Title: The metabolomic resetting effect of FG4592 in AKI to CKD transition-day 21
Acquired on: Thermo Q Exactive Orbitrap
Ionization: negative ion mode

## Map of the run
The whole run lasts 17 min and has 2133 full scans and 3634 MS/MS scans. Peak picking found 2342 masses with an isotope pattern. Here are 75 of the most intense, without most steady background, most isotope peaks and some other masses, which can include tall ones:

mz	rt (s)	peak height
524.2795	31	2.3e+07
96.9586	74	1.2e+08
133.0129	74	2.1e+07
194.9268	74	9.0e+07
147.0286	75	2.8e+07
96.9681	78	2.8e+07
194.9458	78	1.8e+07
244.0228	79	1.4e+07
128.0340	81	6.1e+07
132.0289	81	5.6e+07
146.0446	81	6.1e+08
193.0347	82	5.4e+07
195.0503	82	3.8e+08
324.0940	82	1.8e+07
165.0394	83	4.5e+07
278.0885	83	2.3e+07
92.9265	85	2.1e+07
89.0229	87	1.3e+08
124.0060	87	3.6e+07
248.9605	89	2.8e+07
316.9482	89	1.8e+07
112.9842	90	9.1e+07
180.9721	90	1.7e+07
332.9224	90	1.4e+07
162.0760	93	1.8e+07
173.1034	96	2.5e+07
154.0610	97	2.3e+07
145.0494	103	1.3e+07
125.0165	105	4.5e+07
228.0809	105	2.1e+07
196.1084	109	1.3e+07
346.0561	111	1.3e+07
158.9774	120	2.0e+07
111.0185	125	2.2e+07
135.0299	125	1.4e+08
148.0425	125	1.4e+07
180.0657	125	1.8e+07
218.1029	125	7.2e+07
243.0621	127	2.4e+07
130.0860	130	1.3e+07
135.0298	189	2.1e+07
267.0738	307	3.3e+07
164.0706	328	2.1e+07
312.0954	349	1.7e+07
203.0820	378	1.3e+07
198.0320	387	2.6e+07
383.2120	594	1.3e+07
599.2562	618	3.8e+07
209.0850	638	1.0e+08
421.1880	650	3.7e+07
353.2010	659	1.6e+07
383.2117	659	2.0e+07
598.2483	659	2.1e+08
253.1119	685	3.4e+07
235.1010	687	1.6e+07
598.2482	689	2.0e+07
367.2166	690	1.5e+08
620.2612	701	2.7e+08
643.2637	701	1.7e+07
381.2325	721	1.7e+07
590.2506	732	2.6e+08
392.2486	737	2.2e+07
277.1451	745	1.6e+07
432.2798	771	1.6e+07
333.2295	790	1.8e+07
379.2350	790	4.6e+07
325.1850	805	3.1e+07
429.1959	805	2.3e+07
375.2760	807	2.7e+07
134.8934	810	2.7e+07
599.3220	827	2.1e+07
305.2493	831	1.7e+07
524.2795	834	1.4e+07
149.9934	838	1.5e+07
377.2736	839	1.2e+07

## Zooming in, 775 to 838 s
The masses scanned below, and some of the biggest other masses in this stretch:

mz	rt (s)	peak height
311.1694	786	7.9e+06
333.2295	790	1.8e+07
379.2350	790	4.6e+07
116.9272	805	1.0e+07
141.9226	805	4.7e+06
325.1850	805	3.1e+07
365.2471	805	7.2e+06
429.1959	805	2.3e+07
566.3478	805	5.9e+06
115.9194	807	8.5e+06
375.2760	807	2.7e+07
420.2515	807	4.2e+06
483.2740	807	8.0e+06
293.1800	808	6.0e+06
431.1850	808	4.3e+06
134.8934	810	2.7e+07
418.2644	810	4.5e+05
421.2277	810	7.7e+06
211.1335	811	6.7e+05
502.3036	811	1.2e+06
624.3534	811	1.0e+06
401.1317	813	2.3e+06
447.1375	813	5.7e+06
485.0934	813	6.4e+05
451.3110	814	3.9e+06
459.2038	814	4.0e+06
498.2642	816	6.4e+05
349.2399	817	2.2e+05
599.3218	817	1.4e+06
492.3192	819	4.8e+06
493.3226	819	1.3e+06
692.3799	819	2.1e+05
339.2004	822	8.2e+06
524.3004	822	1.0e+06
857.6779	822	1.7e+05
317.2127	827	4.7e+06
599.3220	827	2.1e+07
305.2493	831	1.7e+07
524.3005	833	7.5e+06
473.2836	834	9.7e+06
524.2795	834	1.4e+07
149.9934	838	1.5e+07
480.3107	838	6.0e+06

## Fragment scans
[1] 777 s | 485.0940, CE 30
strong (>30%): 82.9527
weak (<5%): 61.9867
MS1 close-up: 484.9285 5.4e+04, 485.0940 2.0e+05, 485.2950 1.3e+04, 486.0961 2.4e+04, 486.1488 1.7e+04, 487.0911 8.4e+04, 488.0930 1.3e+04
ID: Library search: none. Tentative formulas, best first: C20H22ClN2O10- 0.19.

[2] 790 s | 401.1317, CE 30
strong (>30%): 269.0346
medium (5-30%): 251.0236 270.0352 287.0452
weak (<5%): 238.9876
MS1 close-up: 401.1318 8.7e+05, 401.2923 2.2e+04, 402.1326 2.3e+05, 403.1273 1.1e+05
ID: Best formula C21H23FN2O3S as [M-H]-; not identified further.
Peak assignments: 287.0452 = C14H11N2O3S-

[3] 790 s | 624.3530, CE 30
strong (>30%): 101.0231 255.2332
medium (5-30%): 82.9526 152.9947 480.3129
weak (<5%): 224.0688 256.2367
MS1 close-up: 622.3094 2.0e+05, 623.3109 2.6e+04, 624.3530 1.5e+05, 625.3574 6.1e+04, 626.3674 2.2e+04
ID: A weak lead: PC 20:1;O, C28H54NO9P, [M+HCOO]-.
Peak assignments: 152.9947 = C3H6O5P-; 101.0231 = C4H5O3-

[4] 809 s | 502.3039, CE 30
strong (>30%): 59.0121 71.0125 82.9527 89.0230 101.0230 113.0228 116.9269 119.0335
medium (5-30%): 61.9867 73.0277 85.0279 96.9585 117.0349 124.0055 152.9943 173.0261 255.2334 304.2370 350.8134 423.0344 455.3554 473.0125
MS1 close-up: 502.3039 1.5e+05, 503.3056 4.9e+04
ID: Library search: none. No confident formula. Low-mass fragments fit 89.0230 C3H5O3-, 73.0277 C3H5O2-, 71.0125 C3H3O2-, 59.0121 C2H3O2-. Often a marker: 89.0230 (lactate); isomers are possible.

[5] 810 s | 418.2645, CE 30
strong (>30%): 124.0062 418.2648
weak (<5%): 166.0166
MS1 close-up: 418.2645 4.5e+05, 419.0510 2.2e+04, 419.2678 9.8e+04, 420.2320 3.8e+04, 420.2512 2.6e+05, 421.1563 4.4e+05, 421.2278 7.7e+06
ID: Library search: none. Tentative formulas, best first: C21H40NO5S- 0.14.

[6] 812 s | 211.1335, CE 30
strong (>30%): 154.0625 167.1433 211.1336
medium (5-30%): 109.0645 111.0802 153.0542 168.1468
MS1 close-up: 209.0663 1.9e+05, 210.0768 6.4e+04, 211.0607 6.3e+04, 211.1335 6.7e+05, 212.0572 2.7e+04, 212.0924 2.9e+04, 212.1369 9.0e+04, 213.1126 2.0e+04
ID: Likely formula C12H20O3 ([M-H]-, ion C12H19O3-).
Possible structures for C12H20O3 [M-H]- (probability): 2-tert-butyl-5,5-dimethyl-4-oxohex-2-enoic acid, CC(C)(C)C(=O)C=C(C(=O)O)C(C)(C)C: 6%; 3,3-bis(2-methylpropyl)oxolane-2,5-dione, CC(C)CC1(CC(C)C)CC(=O)OC1=O: 6%; 3,5-ditert-butyl-5-hydroxyfuran-2-one, CC(C)(C)C1=CC(O)(C(C)(C)C)OC1=O: 6%; 3,4-ditert-butyloxolane-2,5-dione, CC(C)(C)C1C(=O)OC(=O)C1C(C)(C)C: 3%; not listed: 79%
Peak assignments: 211.1336 = C12H19O3- precursor; 167.1433 = C11H19O- (loss of CO2); 153.0542 = C8H9O3- (loss of C4H10); 111.0802 = C7H11O-; 109.0645 = C7H9O-

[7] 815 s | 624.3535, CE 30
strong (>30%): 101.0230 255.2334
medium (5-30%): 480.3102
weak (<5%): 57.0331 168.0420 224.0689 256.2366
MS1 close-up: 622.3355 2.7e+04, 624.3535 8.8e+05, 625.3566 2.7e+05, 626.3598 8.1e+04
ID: A weak lead: PC 20:1;O, C28H54NO9P, [M+HCOO]-.
Peak assignments: 101.0230 = C4H5O3-

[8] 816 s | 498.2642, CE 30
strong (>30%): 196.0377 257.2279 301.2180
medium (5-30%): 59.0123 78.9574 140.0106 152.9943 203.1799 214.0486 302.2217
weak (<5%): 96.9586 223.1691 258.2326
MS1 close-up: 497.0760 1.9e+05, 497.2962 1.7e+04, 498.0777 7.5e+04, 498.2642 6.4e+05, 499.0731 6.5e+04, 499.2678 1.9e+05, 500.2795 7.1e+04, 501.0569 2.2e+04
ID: The ion is C25H41NO7P-.

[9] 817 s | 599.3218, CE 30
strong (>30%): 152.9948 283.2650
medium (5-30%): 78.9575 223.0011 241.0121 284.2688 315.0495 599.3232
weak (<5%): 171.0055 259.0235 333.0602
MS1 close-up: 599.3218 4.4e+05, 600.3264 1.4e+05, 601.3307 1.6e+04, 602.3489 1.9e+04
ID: Lipid LPI 18:0 (C27H53O12P, [M-H]-), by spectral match. The spectrum gives chain length, not branching or attachment site. Compound class: lysophosphatidylinositol.
Peak assignments: 259.0235 = C13H7O6-; 152.9948 = C3H6O5P-; 78.9575 = O3P-

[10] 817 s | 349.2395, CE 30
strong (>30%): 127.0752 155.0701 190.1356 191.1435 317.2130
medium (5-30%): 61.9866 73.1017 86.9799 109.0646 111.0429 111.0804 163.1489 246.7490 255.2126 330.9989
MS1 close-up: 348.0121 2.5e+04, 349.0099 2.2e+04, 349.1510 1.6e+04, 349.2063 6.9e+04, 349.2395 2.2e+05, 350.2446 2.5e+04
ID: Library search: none. Tentative formulas, best first: C18H37O4S- 0.67; C21H33O4- 0.22. Assuming C18H37O4S-: fragment formulas: 317.2130 C17H33O3S-, 255.2126 C16H31S-, 191.1435 C13H19O-, 163.1489 C12H19-, 155.0701 C8H11O3-, 127.0752 C7H11O2-, 111.0804 C7H11O-, 111.0429 C6H7O2-, 109.0646 C7H9O-, 73.1017 C5H13-. Neutral losses: CH4O to 317.2130.

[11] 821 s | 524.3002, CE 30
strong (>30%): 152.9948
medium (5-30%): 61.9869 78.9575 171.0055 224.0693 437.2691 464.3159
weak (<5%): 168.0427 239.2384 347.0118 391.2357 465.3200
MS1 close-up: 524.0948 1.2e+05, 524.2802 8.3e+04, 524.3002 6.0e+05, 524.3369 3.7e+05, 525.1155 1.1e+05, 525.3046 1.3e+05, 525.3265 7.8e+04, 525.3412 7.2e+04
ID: The ion is C24H47NO9P-. Likely class: Glycerophospholipids.
Peak assignments: 391.2357 = C23H36O3P-; 224.0693 = C14H10NO2-; 171.0055 = C3H8O6P-; 152.9948 = C3H6O5P-; 78.9575 = O3P-

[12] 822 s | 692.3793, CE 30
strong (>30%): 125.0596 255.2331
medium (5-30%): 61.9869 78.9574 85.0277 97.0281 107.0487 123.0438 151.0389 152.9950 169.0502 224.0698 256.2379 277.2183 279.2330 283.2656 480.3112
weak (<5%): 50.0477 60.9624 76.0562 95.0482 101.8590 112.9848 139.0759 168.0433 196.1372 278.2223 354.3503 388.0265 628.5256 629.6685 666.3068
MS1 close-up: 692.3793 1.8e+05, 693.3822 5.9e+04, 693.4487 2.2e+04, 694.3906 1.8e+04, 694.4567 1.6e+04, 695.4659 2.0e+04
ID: Best ion formula, uncertain: C33H59NO12P-.
Peak assignments: 224.0698 = C14H10NO2-; 169.0502 = C8H9O4-; 168.0433 = C11H6NO-; 152.9950 = C3H6O5P-; 151.0389 = C8H7O3-; 139.0759 = C8H11O2-; 125.0596 = C7H9O2-; 123.0438 = C7H7O2-; 107.0487 = C7H7O-; 97.0281 = C5H5O2-; 95.0482 = C6H7O-; 85.0277 = C4H5O2-; 78.9574 = O3P-

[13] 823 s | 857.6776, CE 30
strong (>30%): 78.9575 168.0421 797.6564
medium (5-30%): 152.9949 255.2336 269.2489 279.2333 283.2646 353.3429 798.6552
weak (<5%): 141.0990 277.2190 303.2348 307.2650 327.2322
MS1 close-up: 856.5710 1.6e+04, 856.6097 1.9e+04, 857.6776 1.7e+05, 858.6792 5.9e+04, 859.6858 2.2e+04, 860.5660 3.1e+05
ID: [M+HCOO]- of SM 42:2;O2, C47H93N2O6P.
Peak assignments: 168.0421 = C4H11NO4P-; 152.9949 = C3H6O5P-; 78.9575 = O3P-

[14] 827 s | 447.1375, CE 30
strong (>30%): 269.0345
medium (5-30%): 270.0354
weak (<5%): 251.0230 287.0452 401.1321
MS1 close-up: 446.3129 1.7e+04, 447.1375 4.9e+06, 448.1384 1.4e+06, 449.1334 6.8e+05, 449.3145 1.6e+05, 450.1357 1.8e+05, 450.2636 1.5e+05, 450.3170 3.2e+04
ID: This mass peaks at the same time as that of scan 2, and the two masses fit one molecule, C21H23FN2O3S, as [M-H]- there and [M+HCOO]- here. Without that clue: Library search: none. Tentative formulas, best first: C25H23N2O4S- 0.28; C22H27N2O4S2- 0.10.

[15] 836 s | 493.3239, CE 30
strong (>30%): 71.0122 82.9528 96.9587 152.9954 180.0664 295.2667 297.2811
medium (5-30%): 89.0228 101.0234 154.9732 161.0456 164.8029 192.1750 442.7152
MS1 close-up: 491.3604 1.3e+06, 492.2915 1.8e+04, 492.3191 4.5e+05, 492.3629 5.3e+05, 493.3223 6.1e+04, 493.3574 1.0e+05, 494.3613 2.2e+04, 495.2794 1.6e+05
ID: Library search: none. No confident formula. Low-mass fragments fit 101.0234 C4H5O3-, 89.0228 C3H5O3-, 71.0122 C3H3O2-. Often a marker: 89.0228 (lactate); isomers are possible. The spectrum may be mixed.

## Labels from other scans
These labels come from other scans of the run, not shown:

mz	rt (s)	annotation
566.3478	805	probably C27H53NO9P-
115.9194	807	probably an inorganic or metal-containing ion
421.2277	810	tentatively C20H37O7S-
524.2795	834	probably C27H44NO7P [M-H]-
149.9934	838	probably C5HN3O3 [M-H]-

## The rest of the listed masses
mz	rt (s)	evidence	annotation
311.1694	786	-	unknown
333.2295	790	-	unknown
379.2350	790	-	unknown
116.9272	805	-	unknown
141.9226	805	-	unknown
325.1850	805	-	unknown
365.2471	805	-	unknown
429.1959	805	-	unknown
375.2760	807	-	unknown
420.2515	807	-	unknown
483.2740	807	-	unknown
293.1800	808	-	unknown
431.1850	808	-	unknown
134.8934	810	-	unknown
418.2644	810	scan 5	unknown
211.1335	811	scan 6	probably C12H20O3 [M-H]-
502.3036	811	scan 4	unknown
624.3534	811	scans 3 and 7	tentatively PC 20:1;O, C28H54NO9P [M+HCOO]-
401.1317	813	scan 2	probably C21H23FN2O3S [M-H]-
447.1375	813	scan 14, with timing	probably [M+HCOO]- of the molecule that gives 401.1317 (C21H23FN2O3S)
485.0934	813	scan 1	unknown
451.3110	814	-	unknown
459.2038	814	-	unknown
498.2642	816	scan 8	probably C25H41NO7P-
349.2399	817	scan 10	unknown
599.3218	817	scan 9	putatively LPI 18:0, C27H53O12P [M-H]-
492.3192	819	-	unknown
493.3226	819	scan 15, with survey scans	probably an isotope peak of 492.3192
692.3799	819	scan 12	tentatively C33H59NO12P-
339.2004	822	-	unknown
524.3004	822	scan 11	C24H47NO9P-
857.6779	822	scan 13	SM 42:2;O2, C47H93N2O6P [M+HCOO]-
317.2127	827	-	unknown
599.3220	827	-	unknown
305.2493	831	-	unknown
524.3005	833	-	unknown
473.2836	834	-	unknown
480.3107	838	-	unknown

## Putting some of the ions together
- At 813 s, 2 masses probably come from one molecule, C21H23FN2O3S: 401.1317 [M-H]- and 447.1375 [M+HCOO]-.